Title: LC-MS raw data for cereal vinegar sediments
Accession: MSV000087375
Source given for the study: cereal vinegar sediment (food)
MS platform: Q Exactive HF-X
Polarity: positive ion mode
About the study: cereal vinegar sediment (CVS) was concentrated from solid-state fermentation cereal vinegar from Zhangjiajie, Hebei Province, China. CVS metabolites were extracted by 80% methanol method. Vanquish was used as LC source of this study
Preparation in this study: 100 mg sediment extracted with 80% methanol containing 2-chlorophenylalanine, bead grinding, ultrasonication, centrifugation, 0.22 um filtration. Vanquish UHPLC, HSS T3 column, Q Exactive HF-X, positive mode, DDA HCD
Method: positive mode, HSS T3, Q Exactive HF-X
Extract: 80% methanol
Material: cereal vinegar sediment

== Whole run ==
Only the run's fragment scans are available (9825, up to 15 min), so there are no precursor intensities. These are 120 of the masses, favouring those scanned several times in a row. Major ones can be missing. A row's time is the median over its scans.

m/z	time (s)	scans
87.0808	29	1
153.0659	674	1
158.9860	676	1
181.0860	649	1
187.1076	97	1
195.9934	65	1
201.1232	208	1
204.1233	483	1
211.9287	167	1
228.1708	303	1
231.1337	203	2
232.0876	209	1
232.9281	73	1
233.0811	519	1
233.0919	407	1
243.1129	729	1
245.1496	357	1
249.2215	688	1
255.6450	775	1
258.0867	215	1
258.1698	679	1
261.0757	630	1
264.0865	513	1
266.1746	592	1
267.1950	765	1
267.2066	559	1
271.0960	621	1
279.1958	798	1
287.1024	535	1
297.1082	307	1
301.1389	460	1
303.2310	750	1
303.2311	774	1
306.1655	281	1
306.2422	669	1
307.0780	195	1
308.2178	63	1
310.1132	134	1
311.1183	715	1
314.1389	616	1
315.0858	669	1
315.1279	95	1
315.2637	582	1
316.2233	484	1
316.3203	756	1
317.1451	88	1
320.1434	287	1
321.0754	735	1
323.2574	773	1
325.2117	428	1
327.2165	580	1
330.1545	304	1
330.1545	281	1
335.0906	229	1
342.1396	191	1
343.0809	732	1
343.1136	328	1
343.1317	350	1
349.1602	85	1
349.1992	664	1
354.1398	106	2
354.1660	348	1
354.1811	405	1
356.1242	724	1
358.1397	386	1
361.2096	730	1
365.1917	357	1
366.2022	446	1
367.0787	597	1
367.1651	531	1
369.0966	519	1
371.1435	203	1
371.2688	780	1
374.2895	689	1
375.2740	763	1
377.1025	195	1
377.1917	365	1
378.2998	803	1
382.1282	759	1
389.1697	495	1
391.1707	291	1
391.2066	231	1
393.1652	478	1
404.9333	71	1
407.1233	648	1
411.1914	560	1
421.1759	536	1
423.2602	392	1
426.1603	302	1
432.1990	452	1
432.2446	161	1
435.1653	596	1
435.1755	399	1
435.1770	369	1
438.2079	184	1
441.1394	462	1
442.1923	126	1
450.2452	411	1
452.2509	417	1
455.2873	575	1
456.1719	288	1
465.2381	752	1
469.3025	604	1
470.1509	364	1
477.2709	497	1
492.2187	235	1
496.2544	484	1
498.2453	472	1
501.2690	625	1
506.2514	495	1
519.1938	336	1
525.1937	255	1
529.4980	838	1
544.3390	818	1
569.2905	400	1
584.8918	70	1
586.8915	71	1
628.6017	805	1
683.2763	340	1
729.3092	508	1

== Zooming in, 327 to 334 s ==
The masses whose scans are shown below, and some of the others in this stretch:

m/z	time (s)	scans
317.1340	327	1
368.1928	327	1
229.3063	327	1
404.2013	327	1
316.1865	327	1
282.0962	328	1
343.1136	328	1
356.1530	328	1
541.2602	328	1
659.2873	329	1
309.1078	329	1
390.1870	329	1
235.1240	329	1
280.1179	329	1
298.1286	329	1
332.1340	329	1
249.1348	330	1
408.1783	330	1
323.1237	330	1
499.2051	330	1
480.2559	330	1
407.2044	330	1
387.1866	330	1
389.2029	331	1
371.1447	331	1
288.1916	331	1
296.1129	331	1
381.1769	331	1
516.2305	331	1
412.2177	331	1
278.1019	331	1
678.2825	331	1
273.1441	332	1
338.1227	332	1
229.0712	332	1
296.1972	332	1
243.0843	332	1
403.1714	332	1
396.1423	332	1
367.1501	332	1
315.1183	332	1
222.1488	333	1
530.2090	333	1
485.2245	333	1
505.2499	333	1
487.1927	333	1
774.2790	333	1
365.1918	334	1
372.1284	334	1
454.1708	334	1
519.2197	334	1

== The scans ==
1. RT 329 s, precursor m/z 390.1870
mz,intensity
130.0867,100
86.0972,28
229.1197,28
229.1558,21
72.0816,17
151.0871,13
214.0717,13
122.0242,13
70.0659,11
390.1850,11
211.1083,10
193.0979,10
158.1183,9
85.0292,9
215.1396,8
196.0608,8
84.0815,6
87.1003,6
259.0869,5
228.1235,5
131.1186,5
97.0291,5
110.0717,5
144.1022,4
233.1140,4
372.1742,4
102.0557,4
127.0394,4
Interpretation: Tentative composition C16H28N3O8+.
Annotated peaks:
  m/z 390.1850 C16H28N3O8+ (precursor)
  m/z 233.1140 C9H17N2O5+ (loss of C7H11NO3)
  m/z 229.1558 C11H21N2O3+ (loss of C5H7NO5)
  m/z 229.1197 C10H17N2O4+ (loss of C6H11NO4)
  m/z 228.1235 C11H18NO4+ (loss of C5H10N2O4)
  m/z 215.1396 C10H19N2O3+ (loss of C6H9NO5)
  m/z 214.0717 C9H12NO5+ (loss of C7H16N2O3)
  m/z 211.1083 C10H15N2O3+ (loss of C6H13NO5)
  m/z 196.0608 C9H10NO4+ (loss of C7H18N2O4)
  m/z 193.0979 C10H13N2O2+ (loss of C6H15NO6)
  m/z 158.1183 C8H16NO2+
  m/z 151.0871 C8H11N2O+
  m/z 144.1022 C7H14NO2+
  m/z 131.1186 C6H15N2O+
  m/z 130.0867 C6H12NO2+
  m/z 122.0242 C6H4NO2+
  m/z 110.0717 C5H8N3+
  m/z 97.0291 C5H5O2+
  m/z 86.0972 C5H12N+
  m/z 85.0292 C4H5O2+
  m/z 84.0815 C5H10N+
  m/z 72.0816 C4H10N+
  m/z 70.0659 C4H8N+

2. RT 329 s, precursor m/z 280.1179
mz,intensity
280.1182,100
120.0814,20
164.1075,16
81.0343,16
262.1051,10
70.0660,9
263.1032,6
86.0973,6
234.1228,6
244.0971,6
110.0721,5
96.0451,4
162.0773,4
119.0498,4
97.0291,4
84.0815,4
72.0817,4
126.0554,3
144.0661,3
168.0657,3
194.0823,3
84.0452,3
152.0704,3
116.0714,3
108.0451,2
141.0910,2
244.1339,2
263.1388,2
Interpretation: Tentative composition C14H18NO5+.
Annotated peaks:
  m/z 280.1182 C14H18NO5+ (precursor)
  m/z 244.0971 C14H14NO3+ (loss of 2 H2O)
  m/z 194.0823 C10H12NO3+ (loss of C4H6O2)
  m/z 168.0657 C8H10NO3+ (loss of C6H8O2)
  m/z 164.1075 C10H14NO+ (loss of C4H4O4)
  m/z 162.0773 C6H12NO4+ (loss of C8H6O)
  m/z 152.0704 C8H10NO2+ (loss of C6H8O3)
  m/z 144.0661 C6H10NO3+ (loss of C8H8O2)
  m/z 141.0910 C8H13O2+ (loss of C6H5NO3)
  m/z 126.0554 C6H8NO2+ (loss of C8H10O3)
  m/z 120.0814 C8H10N+ (loss of C6H8O5)
  m/z 119.0498 C8H7O+ (loss of C6H11NO4)
  m/z 116.0714 C5H10NO2+ (loss of C9H8O3)
  m/z 108.0451 C6H6NO+ (loss of C8H12O4)
  m/z 97.0291 C5H5O2+ (loss of C9H13NO3)
  m/z 96.0451 C5H6NO+ (loss of C9H12O4)
  m/z 86.0973 C5H12N+ (loss of C9H6O5)
  m/z 84.0815 C5H10N+ (loss of C9H8O5)
  m/z 84.0452 C4H6NO+ (loss of C10H12O4)
  m/z 81.0343 C5H5O+ (loss of C9H13NO4)
  m/z 72.0817 C4H10N+
  m/z 70.0660 C4H8N+

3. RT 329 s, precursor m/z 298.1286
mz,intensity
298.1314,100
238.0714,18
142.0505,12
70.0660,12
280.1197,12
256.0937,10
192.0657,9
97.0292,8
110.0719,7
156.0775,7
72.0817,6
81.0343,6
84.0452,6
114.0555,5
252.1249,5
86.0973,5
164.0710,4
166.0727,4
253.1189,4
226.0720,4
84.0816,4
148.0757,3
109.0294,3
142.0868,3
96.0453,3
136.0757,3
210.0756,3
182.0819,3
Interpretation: Tentative composition C14H20NO6+.
Candidates for C14H19NO6 [M+H]+, with the chance of each:
  O=C(O)CCCC(NCCc1ccc(O)c(O)c1)C(=O)O (0.08)
  COc1cc(CCNC(CCC(=O)O)C(=O)O)ccc1O (0.07)
  other (0.85)
Annotated peaks:
  m/z 298.1314 C14H20NO6+ (precursor)
  m/z 280.1197 C14H18NO5+ (loss of H2O)
  m/z 252.1249 C13H18NO4+ (loss of CH2O2)
  m/z 238.0714 C11H12NO5+ (loss of C3H8O)
  m/z 226.0720 C10H12NO5+ (loss of C4H8O)
  m/z 192.0657 C10H10NO3+ (loss of C4H10O3)
  m/z 182.0819 C9H12NO3+ (loss of C5H8O3)
  m/z 166.0727 C5H12NO5+ (loss of C9H8O)
  m/z 164.0710 C9H10NO2+ (loss of C5H10O4)
  m/z 148.0757 C9H10NO+ (loss of C5H10O5)
  m/z 142.0868 C7H12NO2+ (loss of C7H8O4)
  m/z 142.0505 C6H8NO3+ (loss of C8H12O3)
  m/z 136.0757 C8H10NO+ (loss of C6H10O5)
  m/z 114.0555 C5H8NO2+ (loss of C9H12O4)
  m/z 109.0294 C6H5O2+ (loss of C8H15NO4)
  m/z 97.0292 C5H5O2+
  m/z 96.0453 C5H6NO+
  m/z 86.0973 C5H12N+
  m/z 84.0816 C5H10N+
  m/z 84.0452 C4H6NO+
  m/z 81.0343 C5H5O+
  m/z 72.0817 C4H10N+
  m/z 70.0660 C4H8N+

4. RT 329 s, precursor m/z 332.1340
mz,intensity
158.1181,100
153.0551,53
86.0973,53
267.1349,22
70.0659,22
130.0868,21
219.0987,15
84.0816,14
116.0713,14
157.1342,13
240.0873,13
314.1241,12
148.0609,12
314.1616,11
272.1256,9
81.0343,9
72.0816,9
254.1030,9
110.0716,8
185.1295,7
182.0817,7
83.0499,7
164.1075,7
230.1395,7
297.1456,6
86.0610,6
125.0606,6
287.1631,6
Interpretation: Tentative composition C14H22NO8+.
Annotated peaks:
  m/z 314.1241 C14H20NO7+ (loss of H2O)
  m/z 254.1030 C12H16NO5+ (loss of C2H6O3)
  m/z 240.0873 C11H14NO5+ (loss of C3H8O3)
  m/z 230.1395 C11H20NO4+ (loss of C3H2O4)
  m/z 182.0817 C9H12NO3+ (loss of C5H10O5)
  m/z 164.1075 C10H14NO+ (loss of C4H8O7)
  m/z 158.1181 C8H16NO2+ (loss of C6H6O6)
  m/z 153.0551 C8H9O3+ (loss of C6H13NO5)
  m/z 148.0609 C5H10NO4+ (loss of C9H12O4)
  m/z 130.0868 C6H12NO2+
  m/z 125.0606 C7H9O2+
  m/z 116.0713 C5H10NO2+
  m/z 86.0973 C5H12N+
  m/z 86.0610 C4H8NO+
  m/z 84.0816 C5H10N+
  m/z 83.0499 C5H7O+
  m/z 81.0343 C5H5O+
  m/z 72.0816 C4H10N+
  m/z 70.0659 C4H8N+

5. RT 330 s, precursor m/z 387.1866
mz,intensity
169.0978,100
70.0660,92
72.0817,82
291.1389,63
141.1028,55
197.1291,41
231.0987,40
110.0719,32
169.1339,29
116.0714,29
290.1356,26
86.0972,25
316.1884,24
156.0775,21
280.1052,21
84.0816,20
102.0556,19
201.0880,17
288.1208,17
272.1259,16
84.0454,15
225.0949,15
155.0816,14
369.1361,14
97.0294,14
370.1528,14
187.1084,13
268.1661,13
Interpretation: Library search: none. Candidate ion formulas, none certain: C16H27N4O7+, score 0.34. By mass alone: 169.0978 C8H13N2O2+, 156.0775 C6H10N3O2+, 141.1028 C7H13N2O+, 116.0714 C5H10NO2+, 110.0719 C5H8N3+, 102.0556 C4H8NO2+, 97.0294 C5H5O2+, 86.0972 C5H12N+, 84.0816 C5H10N+, 84.0454 C4H6NO+, 72.0817 C4H10N+, 70.0660 C4H8N+. Possible markers: 110.0719 (histidine immonium), 86.0972 (leucine or isoleucine immonium), 84.0816 (lysine or pipecolate immonium).

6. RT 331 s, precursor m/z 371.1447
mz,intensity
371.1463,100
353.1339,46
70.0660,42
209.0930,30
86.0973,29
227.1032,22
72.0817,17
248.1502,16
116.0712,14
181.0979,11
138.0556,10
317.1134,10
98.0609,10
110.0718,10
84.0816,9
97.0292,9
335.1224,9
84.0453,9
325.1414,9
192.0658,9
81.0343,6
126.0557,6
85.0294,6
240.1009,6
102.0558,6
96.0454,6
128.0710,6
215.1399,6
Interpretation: Composition C16H23N2O8+; not identified further. This ion alone may not settle the call.
Annotated peaks:
  m/z 371.1463 C16H23N2O8+ (precursor)
  m/z 325.1414 C15H21N2O6+ (loss of CH2O2)
  m/z 317.1134 C16H17N2O5+ (loss of 3 H2O)
  m/z 240.1009 C12H16O5+•
  m/z 227.1032 C10H15N2O4+ (loss of C6H8O4)
  m/z 215.1399 C10H19N2O3+ (loss of C6H4O5)
  m/z 209.0930 C10H13N2O3+ (loss of C6H10O5)
  m/z 192.0658 C10H10NO3+ (loss of C6H13NO5)
  m/z 181.0979 C9H13N2O2+ (loss of C7H10O6)
  m/z 138.0556 C7H8NO2+
  m/z 128.0710 C6H10NO2+
  m/z 126.0557 C6H8NO2+
  m/z 116.0712 C5H10NO2+
  m/z 102.0558 C4H8NO2+
  m/z 98.0609 C5H8NO+
  m/z 97.0292 C5H5O2+
  m/z 96.0454 C5H6NO+
  m/z 86.0973 C5H12N+
  m/z 85.0294 C4H5O2+
  m/z 84.0816 C5H10N+
  m/z 84.0453 C4H6NO+
  m/z 81.0343 C5H5O+
  m/z 72.0817 C4H10N+
  m/z 70.0660 C4H8N+

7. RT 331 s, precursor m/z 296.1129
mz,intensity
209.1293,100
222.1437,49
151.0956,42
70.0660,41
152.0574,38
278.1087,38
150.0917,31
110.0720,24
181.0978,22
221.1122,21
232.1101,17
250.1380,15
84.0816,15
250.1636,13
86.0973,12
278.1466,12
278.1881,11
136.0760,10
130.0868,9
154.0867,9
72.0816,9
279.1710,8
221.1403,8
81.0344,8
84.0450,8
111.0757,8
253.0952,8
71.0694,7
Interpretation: Tentative composition C14H18NO6+. A better scan would help confirm this.

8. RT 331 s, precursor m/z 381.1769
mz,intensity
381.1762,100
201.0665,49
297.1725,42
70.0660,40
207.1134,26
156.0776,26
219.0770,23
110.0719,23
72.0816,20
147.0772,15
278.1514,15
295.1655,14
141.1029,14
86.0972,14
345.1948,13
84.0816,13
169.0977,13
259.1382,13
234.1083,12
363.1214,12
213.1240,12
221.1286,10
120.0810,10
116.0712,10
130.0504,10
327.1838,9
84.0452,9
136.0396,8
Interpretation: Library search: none. Candidate ion formulas, none certain: C17H25N4O6+, score 0.52. Top candidate: [M+H]+ of C17H24N4O6. Assuming C17H25N4O6+: fragments: 295.1655 C15H23N2O4+, 278.1514 C14H20N3O3+, 221.1286 C12H17N2O2+, 219.0770 C11H11N2O3+, 213.1240 C10H17N2O3+, 207.1134 C11H15N2O2+, 201.0665 C11H9N2O2+, 169.0977 C8H13N2O2+, 156.0776 C6H10N3O2+, 147.0772 C5H11N2O3+, 141.1029 C7H13N2O+, 136.0396 C7H6NO2+, 130.0504 C5H8NO3+, 120.0810 C8H10N+, 116.0712 C5H10NO2+, 110.0719 C5H8N3+, 86.0972 C5H12N+, 84.0816 C5H10N+, 84.0452 C4H6NO+, 72.0816 C4H10N+, 70.0660 C4H8N+.

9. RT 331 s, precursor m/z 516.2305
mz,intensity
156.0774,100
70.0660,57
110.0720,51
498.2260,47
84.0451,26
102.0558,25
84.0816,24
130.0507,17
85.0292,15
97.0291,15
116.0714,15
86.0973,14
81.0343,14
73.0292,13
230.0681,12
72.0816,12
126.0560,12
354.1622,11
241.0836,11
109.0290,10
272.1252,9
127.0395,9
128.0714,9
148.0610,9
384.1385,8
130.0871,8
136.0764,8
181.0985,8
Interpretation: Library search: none. Candidate ion formulas, none certain: C21H34N5O10+, score 0.12. By mass alone: 156.0774 C6H10N3O2+, 136.0764 C8H10NO+, 130.0871 C6H12NO2+, 130.0507 C5H8NO3+, 128.0714 C6H10NO2+, 127.0395 C6H7O3+, 126.0560 C6H8NO2+, 116.0714 C5H10NO2+, 110.0720 C5H8N3+, 109.0290 C6H5O2+, 102.0558 C4H8NO2+, 97.0291 C5H5O2+, 86.0973 C5H12N+, 85.0292 C4H5O2+, 84.0816 C5H10N+, 84.0451 C4H6NO+, 81.0343 C5H5O+, 73.0292 C3H5O2+, 72.0816 C4H10N+, 70.0660 C4H8N+. Possible markers: 110.0720 (histidine immonium), 84.0816 (lysine or pipecolate immonium), 84.0451 (glutamate or glutamine fragment).

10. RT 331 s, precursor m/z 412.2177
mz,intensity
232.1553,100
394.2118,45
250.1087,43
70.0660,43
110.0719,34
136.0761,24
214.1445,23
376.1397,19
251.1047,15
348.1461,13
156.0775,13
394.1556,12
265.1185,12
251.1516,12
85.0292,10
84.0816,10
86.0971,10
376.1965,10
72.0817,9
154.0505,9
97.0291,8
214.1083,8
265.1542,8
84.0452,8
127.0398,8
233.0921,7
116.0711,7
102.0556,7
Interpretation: Ion C17H34NO10+, likely [M+H]+ of C17H33NO10; structure open.

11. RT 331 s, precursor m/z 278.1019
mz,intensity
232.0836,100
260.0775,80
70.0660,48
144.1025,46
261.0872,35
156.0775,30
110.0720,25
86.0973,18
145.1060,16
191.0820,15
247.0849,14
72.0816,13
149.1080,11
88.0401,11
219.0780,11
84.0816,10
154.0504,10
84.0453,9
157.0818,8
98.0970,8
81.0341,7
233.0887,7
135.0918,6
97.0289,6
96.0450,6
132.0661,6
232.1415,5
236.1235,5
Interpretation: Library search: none. No confident formula. By mass alone: 156.0775 C6H10N3O2+, 154.0504 C7H8NO3+, 144.1025 C7H14NO2+, 135.0918 C8H11N2+, 132.0661 C5H10NO3+, 110.0720 C5H8N3+, 98.0970 C6H12N+, 97.0289 C5H5O2+, 96.0450 C5H6NO+, 88.0401 C3H6NO2+, 86.0973 C5H12N+, 84.0816 C5H10N+, 84.0453 C4H6NO+, 81.0341 C5H5O+, 72.0816 C4H10N+, 70.0660 C4H8N+. Possible markers: 110.0720 (histidine immonium), 86.0973 (leucine or isoleucine immonium), 70.0660 (proline immonium).

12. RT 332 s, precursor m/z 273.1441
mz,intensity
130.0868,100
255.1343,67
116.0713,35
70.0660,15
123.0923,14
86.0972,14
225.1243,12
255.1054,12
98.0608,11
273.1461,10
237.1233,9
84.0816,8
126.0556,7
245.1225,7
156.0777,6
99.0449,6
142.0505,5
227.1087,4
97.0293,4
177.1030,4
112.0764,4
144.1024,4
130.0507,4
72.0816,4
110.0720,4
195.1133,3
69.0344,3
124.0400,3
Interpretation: Ion C12H21N2O5+, likely [M+H]+ of C12H20N2O5; structure open. Class: Carboxylic acids and derivatives.
Annotated peaks:
  m/z 273.1461 C12H21N2O5+ (precursor)
  m/z 255.1343 C12H19N2O4+ (loss of H2O)
  m/z 225.1243 C11H17N2O3+ (loss of CH4O2)
  m/z 177.1030 C10H13N2O+
  m/z 142.0505 C6H8NO3+ (loss of C6H13NO2)
  m/z 130.0868 C6H12NO2+ (loss of C6H9NO3)
  m/z 126.0556 C6H8NO2+ (loss of C6H13NO3)
  m/z 123.0923 C7H11N2+ (loss of C5H10O5)
  m/z 116.0713 C5H10NO2+ (loss of C7H11NO3)
  m/z 112.0764 C6H10NO+ (loss of C6H11NO4)
  m/z 99.0449 C5H7O2+ (loss of C7H14N2O3)
  m/z 98.0608 C5H8NO+ (loss of C7H13NO4)
  m/z 97.0293 C5H5O2+ (loss of C7H16N2O3)
  m/z 86.0972 C5H12N+ (loss of C7H9NO5)
  m/z 84.0816 C5H10N+ (loss of C7H11NO5)
  m/z 70.0660 C4H8N+

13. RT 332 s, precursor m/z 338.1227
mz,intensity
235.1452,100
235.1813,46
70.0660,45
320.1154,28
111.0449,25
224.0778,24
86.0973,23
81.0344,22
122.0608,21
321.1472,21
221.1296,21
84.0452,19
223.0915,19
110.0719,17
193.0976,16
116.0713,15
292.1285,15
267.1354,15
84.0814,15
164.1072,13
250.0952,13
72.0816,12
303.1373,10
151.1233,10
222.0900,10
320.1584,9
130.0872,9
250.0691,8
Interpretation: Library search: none. No confident formula. By mass alone: 151.1233 C9H15N2+, 130.0872 C6H12NO2+, 122.0608 C7H8NO+, 116.0713 C5H10NO2+, 111.0449 C6H7O2+, 110.0719 C5H8N3+, 86.0973 C5H12N+, 84.0814 C5H10N+, 84.0452 C4H6NO+, 81.0344 C5H5O+, 72.0816 C4H10N+, 70.0660 C4H8N+. Possible markers: 110.0719 (histidine immonium), 86.0973 (leucine or isoleucine immonium), 84.0452 (glutamate or glutamine fragment).

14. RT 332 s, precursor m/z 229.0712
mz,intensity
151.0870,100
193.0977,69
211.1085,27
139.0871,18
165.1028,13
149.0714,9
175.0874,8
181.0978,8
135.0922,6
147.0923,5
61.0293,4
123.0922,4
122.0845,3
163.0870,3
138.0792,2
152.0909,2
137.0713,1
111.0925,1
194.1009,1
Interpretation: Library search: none. No confident formula. By mass alone: 151.0870 C8H11N2O+.

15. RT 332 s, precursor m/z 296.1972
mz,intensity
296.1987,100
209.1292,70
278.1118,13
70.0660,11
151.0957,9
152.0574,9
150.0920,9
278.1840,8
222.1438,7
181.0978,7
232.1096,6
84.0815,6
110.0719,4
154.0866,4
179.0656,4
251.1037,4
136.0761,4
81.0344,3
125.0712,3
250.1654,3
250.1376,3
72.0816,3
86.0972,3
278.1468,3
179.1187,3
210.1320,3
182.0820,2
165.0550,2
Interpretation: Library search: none. Candidate ion formulas, none certain: C15H26N3O3+, score 0.76. Top candidate: [M+H]+ of C15H25N3O3. Assuming C15H26N3O3+: fragments: 209.1292 C11H17N2O2+, 181.0978 C9H13N2O2+, 154.0866 C8H12NO2+, 150.0920 C9H12NO+, 136.0761 C8H10NO+, 125.0712 C6H9N2O+, 110.0719 C5H8N3+, 86.0972 C5H12N+, 84.0815 C5H10N+, 81.0344 C5H5O+, 72.0816 C4H10N+, 70.0660 C4H8N+.

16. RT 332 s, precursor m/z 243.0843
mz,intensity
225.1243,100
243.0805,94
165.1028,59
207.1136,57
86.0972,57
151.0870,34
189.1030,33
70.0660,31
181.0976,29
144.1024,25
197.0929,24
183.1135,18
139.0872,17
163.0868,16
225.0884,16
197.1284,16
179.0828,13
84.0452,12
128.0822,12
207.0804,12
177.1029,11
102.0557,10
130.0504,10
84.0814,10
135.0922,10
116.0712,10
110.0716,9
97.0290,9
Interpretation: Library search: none. No confident formula. By mass alone: 151.0870 C8H11N2O+, 139.0872 C7H11N2O+, 135.0922 C8H11N2+, 128.0822 C5H10N3O+, 110.0716 C5H8N3+, 102.0557 C4H8NO2+, 84.0814 C5H10N+, 84.0452 C4H6NO+, 70.0660 C4H8N+. Possible markers: 70.0660 (proline immonium).

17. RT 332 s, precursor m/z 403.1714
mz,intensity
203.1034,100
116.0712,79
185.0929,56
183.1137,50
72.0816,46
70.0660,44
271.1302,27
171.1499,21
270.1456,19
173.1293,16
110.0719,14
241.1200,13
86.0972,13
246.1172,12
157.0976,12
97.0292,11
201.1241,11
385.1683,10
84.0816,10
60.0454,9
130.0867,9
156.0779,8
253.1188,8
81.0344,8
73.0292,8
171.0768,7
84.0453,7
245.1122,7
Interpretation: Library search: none. Candidate ion formulas, none certain: C17H27N2O9+, score 0.42. Precursor loses C5H8O4 to 271.1302, C6H10O5 to 241.1200. By mass alone: 173.1293 C8H17N2O2+, 171.1499 C9H19N2O+, 171.0768 C7H11N2O3+, 157.0976 C7H13N2O2+, 130.0867 C6H12NO2+, 116.0712 C5H10NO2+, 110.0719 C5H8N3+, 97.0292 C5H5O2+, 86.0972 C5H12N+, 84.0816 C5H10N+, 84.0453 C4H6NO+, 81.0344 C5H5O+, 73.0292 C3H5O2+, 72.0816 C4H10N+, 70.0660 C4H8N+. Possible markers: 70.0660 (proline immonium).

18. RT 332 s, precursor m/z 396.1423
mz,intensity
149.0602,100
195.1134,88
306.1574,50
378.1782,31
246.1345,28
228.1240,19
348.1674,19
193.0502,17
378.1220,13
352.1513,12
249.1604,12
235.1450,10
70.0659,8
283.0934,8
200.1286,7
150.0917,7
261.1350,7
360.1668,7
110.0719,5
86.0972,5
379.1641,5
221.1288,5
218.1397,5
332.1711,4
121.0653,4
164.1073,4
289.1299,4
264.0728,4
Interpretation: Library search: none. No confident formula. By mass alone: 150.0917 C9H12NO+, 110.0719 C5H8N3+, 86.0972 C5H12N+, 70.0659 C4H8N+.

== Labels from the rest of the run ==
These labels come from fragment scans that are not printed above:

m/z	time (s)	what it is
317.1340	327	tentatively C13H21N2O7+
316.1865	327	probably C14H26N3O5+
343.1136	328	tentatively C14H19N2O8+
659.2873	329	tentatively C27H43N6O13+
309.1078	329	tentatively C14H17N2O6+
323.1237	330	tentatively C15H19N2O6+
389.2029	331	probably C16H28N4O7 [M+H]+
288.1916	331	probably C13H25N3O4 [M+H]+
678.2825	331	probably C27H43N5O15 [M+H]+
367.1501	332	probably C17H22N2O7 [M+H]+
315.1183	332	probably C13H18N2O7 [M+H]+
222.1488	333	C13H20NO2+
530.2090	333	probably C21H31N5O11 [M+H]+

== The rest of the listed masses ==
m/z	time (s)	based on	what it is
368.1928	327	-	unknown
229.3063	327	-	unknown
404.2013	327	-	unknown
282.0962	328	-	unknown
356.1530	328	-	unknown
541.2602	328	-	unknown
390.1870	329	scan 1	tentatively C16H28N3O8+
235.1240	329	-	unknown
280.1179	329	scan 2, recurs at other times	tentatively C14H18NO5+ (perhaps background, or a peak's tail)
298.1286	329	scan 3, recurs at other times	tentatively C14H20NO6+ (perhaps background, or a peak's tail)
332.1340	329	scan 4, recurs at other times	tentatively C14H22NO8+ (perhaps background, or a peak's tail)
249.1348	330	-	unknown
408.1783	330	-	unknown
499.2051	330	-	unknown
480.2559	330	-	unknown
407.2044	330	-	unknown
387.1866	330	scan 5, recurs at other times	unknown (perhaps background, or a peak's tail)
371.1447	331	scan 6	probably C16H23N2O8+
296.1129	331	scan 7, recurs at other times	tentatively C14H18NO6+ (perhaps background, or a peak's tail)
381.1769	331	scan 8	unknown
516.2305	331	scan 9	unknown
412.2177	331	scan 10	probably C17H33NO10 [M+H]+
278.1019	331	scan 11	unknown
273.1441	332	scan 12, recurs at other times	probably C12H20N2O5 [M+H]+ (perhaps background, or a peak's tail)
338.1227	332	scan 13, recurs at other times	unknown (perhaps background, or a peak's tail)
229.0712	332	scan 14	unknown
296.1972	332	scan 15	unknown
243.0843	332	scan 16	unknown
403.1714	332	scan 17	unknown
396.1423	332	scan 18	unknown
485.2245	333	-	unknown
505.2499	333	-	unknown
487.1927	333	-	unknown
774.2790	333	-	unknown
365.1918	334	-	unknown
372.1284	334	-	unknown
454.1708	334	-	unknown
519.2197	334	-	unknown